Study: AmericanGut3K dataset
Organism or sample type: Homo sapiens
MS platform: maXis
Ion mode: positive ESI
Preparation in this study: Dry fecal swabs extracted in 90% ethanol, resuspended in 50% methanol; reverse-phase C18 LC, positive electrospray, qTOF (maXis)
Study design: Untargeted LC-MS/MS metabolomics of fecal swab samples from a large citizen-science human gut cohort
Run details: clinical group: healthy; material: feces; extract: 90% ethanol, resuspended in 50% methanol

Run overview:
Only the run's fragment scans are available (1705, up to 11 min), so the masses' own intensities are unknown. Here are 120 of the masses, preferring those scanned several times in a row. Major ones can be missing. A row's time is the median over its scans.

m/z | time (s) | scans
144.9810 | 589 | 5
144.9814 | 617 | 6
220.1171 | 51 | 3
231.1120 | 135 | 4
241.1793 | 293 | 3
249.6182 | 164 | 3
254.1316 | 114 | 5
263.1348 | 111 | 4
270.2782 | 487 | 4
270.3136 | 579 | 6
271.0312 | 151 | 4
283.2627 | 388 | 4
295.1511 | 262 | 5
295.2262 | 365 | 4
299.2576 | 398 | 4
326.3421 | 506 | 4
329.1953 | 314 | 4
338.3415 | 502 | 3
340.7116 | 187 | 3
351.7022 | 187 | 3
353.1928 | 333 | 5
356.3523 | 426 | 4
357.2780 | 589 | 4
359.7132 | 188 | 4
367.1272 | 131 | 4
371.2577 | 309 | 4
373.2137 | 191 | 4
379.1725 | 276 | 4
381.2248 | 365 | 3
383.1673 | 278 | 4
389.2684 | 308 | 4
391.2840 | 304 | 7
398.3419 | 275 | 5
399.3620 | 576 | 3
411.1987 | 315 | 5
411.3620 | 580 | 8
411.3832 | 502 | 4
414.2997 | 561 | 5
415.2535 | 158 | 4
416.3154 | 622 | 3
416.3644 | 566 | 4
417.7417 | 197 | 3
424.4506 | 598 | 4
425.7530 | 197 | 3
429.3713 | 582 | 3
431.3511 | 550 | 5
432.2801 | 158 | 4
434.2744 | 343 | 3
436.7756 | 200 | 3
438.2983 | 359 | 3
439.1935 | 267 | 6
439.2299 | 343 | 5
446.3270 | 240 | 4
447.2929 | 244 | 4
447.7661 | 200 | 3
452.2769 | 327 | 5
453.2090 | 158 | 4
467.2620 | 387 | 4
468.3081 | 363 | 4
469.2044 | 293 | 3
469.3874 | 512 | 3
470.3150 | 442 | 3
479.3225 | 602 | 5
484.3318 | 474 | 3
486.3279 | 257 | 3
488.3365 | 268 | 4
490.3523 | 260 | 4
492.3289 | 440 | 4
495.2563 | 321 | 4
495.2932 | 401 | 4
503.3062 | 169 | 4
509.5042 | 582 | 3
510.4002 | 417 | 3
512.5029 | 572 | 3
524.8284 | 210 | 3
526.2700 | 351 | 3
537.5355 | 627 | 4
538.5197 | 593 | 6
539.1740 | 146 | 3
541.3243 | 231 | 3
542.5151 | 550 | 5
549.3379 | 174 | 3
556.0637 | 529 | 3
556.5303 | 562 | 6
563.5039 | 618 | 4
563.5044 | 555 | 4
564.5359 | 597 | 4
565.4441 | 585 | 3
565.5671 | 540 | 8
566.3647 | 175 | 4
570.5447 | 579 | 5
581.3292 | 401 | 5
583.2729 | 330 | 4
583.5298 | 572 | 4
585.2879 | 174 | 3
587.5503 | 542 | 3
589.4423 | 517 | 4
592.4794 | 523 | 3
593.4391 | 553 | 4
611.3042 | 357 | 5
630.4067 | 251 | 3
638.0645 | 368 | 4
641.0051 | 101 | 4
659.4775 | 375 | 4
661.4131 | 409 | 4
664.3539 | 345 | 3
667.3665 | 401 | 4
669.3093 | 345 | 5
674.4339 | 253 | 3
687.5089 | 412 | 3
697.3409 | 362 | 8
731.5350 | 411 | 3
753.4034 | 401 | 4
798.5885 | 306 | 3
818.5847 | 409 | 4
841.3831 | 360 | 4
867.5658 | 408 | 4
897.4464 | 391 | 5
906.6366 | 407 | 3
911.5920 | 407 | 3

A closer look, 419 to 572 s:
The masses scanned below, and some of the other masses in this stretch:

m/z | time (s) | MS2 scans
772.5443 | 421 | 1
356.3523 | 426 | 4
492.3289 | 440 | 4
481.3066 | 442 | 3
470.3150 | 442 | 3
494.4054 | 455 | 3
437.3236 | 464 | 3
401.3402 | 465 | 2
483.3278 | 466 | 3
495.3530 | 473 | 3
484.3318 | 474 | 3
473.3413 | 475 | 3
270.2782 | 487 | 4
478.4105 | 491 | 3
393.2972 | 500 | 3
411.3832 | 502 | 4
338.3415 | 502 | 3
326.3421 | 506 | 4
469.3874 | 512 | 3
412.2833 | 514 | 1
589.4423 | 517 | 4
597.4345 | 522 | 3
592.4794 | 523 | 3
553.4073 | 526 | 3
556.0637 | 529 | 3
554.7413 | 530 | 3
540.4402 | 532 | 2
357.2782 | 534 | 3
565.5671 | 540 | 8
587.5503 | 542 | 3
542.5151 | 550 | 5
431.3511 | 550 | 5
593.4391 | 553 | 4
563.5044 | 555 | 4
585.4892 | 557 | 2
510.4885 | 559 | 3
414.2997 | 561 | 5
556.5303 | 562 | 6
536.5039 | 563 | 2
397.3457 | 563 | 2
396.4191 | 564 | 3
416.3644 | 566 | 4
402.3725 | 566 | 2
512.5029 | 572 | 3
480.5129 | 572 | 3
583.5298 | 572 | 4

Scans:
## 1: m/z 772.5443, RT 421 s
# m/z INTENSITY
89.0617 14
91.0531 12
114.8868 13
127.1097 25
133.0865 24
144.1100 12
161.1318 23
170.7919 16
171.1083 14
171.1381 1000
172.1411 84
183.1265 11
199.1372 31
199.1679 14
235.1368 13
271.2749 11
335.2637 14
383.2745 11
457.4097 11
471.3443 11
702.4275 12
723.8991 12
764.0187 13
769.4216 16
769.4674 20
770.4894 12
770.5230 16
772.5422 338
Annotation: [M+NH4]+ of C38H74O14; a weak lead is CCCCCCCC(=O)OCCOCCOCCOCCOCCOCCOCCOCCOCCOCCOCCOC(=O)CCCCCCC or something close to it. A better scan would help confirm this.
Peak assignments:
772.5422 = C38H78NO14+ (precursor)
171.1381 = C10H19O2+
Chance of each structure for C38H74O14 [M+NH4]+:
CCCCCCCC(=O)OCCOCCOCCOCCOCCOCCOCCOCCOCCOCCOCCOC(=O)CCCCCCC: 0.23
CCCCCCCCCC(=O)OCCOCCOCCOCCOCCOCCOCCOCCOCCOCCOCCOC(=O)CCCCC: 0.19
CCCCCCCC(=O)OCCOCCOCCOCCOCCOCCOCCOCCOCCOCCOCCOC(=O)C(CC)CCCC: 0.11
CCCCC(CC)C(=O)OCCOCCOCCOCCOCCOCCOCCOCCOCCOCCOCCOC(=O)C(CC)CCCC: 0.04
not listed: 0.43

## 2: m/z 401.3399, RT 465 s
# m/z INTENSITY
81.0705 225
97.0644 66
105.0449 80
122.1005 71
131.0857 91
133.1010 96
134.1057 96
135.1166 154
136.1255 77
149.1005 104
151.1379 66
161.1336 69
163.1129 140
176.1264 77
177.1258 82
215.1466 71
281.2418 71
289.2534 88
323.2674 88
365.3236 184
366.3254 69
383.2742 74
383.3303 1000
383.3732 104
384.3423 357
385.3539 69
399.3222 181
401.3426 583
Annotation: Composition C27H45O2+; not identified further.
Peak assignments:
401.3426 = C27H45O2+ (precursor)
383.3303 = C27H43O+ (H2O lost)
289.2534 = C20H33O+ (C7H12O lost)
163.1129 = C11H15O+
161.1336 = C12H17+
135.1166 = C10H15+
133.1010 = C10H13+
131.0857 = C10H11+
97.0644 = C6H9O+
81.0705 = C6H9+
Chance of each structure for C27H44O2 [M+H]+:
alfacalcidol, C=C1C(=CC=C2CCCC3(C)C2CCC3C(C)CCCC(C)C)CC(O)CC1O: 0.25
cholesta-5,7-dien-3beta,25-diol, CC(CCCC(C)(C)O)C1CCC2C3=CC=C4CC(O)CCC4(C)C3CCC21C: 0.05
cholesta-5,7-dien-3beta,4beta-diol, CC(C)CCCC(C)C1CCC2C3=CC=C4C(O)C(O)CCC4(C)C3CCC21C: 0.03
not listed: 0.67

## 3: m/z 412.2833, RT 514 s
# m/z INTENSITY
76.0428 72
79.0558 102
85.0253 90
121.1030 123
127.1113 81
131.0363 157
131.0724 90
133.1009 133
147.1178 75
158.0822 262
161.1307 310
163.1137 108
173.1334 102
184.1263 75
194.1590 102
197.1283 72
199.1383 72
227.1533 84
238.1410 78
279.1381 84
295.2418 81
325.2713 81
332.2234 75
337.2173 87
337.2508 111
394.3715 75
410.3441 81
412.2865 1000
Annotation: Ion formula probably C26H38NO3+. A better scan would help confirm this.

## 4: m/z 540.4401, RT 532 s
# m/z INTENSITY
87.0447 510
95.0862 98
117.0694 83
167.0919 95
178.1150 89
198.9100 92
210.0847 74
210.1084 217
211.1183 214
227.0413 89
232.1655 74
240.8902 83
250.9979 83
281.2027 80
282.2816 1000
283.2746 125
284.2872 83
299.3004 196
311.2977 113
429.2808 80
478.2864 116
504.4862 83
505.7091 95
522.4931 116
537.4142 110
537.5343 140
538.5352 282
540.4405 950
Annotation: Fragments with one fitting formula: 117.0694 C9H9+, 95.0862 C7H11+, 87.0447 C4H7O2+. No confident formula. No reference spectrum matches.

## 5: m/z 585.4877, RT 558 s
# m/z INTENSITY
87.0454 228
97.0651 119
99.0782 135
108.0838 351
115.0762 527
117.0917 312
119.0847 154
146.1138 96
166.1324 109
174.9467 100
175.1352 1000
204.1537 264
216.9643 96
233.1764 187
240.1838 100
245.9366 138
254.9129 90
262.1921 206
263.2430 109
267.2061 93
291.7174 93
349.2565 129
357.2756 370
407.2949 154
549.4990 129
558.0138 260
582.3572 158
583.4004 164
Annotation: Ion formula probably C38H65O4+. Much of the strong signal is not assigned to this ion.

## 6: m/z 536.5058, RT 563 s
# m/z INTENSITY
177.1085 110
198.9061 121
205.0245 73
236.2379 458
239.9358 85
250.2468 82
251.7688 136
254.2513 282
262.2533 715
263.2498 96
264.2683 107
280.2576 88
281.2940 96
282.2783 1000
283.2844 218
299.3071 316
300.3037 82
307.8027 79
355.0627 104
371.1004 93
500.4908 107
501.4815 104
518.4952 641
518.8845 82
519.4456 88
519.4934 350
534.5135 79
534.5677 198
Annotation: Ion C34H66NO3+, likely [M+H]+ of C34H65NO3; structure open. Likely class: Sphingolipids.
Peak assignments:
518.4952 = C34H64NO2+ (H2O lost)
282.2783 = C18H36NO+
264.2683 = C18H34N+
262.2533 = C18H32N+
236.2379 = C16H30N+

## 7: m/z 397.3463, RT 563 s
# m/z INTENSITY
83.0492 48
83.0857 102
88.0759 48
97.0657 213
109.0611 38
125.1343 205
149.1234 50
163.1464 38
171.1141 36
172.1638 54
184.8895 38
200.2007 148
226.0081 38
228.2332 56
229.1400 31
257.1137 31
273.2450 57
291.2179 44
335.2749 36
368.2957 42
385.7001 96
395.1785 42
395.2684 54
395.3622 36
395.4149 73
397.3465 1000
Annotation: Ion formula probably C28H45O+.

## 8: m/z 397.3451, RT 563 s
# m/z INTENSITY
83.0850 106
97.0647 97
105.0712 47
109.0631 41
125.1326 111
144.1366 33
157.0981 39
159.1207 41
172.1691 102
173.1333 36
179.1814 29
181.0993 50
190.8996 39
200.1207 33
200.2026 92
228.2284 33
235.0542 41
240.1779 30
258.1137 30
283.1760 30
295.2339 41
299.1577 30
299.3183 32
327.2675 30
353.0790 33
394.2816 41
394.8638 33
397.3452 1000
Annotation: Ion formula probably C28H45O+. A better scan would help confirm this.

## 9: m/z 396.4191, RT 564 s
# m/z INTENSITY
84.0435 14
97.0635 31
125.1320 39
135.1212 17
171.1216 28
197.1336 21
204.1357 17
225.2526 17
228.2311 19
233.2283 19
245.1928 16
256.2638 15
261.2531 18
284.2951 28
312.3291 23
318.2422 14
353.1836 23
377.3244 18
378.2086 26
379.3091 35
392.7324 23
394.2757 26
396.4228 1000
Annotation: Ion formula probably C26H54NO+.

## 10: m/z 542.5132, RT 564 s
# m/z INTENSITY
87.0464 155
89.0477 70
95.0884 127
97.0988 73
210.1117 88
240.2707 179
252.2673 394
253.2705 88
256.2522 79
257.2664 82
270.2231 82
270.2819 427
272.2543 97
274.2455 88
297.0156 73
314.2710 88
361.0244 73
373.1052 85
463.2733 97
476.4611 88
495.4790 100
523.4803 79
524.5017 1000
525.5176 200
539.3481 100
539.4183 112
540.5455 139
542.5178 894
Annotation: Probably Cer 33:0;O3, C33H67NO4, as [M+H]+.
Peak assignments:
542.5178 = C33H68NO4+ (precursor)
524.5017 = C33H66NO3+ (H2O lost)
495.4790 = C32H63O3+ (CH5NO lost)
314.2710 = C18H36NO3+
252.2673 = C17H34N+

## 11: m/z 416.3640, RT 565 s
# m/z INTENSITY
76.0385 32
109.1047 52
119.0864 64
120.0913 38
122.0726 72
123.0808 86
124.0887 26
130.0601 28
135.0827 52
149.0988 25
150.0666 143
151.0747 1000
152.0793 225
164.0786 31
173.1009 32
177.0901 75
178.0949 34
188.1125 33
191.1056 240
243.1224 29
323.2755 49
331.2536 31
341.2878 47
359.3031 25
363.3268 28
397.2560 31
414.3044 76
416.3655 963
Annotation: Fragments with one fitting formula: 119.0864 C9H11+. Candidate ion formulas, none certain: C26H46N3O+ 0.19. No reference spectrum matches.

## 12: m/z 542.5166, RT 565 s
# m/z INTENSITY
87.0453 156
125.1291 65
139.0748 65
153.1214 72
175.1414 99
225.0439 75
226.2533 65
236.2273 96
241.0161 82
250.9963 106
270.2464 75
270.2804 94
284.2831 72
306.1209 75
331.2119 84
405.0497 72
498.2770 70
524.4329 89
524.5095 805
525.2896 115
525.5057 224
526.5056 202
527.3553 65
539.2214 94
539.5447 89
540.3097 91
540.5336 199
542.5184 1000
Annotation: Composition C33H68NO4+; not identified further. A better scan would help confirm this.

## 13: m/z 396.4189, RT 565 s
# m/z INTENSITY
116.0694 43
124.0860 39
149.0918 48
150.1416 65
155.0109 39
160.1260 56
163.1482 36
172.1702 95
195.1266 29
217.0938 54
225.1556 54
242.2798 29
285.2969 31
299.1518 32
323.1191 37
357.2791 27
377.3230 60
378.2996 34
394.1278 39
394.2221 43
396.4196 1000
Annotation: Ion formula probably C26H54NO+.

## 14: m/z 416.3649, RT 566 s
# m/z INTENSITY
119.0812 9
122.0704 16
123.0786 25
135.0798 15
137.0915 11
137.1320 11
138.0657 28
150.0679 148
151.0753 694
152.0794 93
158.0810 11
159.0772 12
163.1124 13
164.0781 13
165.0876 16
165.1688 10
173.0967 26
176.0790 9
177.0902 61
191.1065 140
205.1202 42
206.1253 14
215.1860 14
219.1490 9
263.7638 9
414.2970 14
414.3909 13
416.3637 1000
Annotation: Candidate ion formulas, none certain: C24H51NO2P+ 0.10. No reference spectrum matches.

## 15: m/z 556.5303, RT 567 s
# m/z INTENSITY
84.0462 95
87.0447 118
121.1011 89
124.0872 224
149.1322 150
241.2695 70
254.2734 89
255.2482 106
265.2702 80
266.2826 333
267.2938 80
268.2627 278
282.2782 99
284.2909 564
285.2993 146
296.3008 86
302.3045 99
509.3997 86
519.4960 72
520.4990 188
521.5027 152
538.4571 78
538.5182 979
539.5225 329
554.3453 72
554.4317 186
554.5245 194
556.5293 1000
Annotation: Ion C34H70NO4+, likely [M+H]+ of C34H69NO4; structure open. Likely class: Sphingolipids.
Peak assignments:
538.5182 = C34H68NO3+ (H2O lost)
302.3045 = C18H40NO2+
282.2782 = C18H36NO+
268.2627 = C17H34NO+
266.2826 = C18H36N+
149.1322 = C11H17+
121.1011 = C9H13+
87.0447 = C4H7O2+

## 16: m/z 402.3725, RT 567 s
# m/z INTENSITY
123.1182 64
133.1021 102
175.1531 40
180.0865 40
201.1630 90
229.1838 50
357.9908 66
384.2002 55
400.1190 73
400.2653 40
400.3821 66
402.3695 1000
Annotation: Ion formula probably C27H48NO+. A better scan would help confirm this.

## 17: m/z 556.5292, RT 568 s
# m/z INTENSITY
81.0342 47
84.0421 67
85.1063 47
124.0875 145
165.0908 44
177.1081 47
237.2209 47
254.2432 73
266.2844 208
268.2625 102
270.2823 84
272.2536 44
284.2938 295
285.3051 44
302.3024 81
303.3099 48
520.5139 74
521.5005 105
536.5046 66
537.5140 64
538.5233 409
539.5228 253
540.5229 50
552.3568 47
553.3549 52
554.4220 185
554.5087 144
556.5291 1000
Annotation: A weak lead: Cer 34:0;O3, C34H69NO4, [M+H]+.
Peak assignments:
556.5291 = C34H70NO4+ (precursor)
538.5233 = C34H68NO3+ (H2O lost)
284.2938 = C18H38NO+
268.2625 = C17H34NO+
266.2844 = C18H36N+
237.2209 = C16H29O+
165.0908 = C10H13O2+
81.0342 = C5H5O+

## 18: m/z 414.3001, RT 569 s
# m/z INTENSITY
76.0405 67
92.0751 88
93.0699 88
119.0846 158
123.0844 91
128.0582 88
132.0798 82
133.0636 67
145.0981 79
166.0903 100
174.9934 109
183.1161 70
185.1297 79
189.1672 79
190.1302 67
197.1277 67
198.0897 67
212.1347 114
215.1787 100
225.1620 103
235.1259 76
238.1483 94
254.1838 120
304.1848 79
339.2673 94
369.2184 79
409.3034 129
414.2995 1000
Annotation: Ion formula probably C26H40NO3+.

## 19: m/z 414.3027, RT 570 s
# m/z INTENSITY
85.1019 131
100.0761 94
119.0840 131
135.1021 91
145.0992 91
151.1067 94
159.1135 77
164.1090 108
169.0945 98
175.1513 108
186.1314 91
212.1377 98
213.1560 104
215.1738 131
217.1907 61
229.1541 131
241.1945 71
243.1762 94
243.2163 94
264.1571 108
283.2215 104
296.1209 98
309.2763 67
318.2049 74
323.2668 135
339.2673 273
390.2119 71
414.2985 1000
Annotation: Ion formula probably C26H40NO3+. A better scan would help confirm this.

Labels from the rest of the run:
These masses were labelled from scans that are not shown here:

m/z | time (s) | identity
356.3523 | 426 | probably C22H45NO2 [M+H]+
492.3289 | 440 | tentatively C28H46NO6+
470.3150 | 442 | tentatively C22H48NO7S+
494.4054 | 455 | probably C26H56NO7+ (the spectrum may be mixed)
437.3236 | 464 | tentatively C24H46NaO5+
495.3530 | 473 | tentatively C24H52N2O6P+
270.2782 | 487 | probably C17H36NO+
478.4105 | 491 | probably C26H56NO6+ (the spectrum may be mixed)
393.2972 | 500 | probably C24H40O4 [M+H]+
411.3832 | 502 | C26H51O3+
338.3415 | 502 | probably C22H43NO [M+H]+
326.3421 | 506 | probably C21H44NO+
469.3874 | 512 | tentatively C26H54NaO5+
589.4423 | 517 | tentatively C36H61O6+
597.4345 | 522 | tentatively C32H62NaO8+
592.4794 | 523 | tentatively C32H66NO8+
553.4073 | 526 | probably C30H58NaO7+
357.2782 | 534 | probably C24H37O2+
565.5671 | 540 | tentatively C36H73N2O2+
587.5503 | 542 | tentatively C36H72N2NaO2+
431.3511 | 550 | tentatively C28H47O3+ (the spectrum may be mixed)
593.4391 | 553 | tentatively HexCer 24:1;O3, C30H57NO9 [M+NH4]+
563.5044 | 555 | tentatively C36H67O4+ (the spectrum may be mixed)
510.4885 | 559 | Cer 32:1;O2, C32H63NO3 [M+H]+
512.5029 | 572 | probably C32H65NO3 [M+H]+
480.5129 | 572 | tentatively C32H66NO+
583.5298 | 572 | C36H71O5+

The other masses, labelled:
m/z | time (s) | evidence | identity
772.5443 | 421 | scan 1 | tentatively CCCCCCCC(=O)OCCOCCOCCOCCOCCOCCOCCOCCOCCOCCOCCOC(=O)CCCCCCC or an isomer, C38H74O14 [M+NH4]+, usually a lab contaminant
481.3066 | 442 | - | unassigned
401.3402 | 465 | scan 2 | C27H45O2+
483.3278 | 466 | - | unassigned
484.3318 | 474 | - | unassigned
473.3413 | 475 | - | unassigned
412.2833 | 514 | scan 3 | tentatively C26H38NO3+
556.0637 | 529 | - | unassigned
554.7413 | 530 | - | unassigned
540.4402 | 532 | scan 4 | unassigned
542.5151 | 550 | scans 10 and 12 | likely Cer 33:0;O3, C33H67NO4 [M+H]+
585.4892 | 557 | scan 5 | tentatively C38H65O4+ (the spectrum may be mixed)
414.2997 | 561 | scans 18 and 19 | tentatively C26H40NO3+
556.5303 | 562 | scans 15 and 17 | tentatively Cer 34:0;O3, C34H69NO4 [M+H]+
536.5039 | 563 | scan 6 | probably C34H65NO3 [M+H]+
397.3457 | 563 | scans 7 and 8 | tentatively C28H45O+
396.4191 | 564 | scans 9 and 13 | tentatively C26H54NO+
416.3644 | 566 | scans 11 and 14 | unassigned
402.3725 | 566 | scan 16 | tentatively C27H48NO+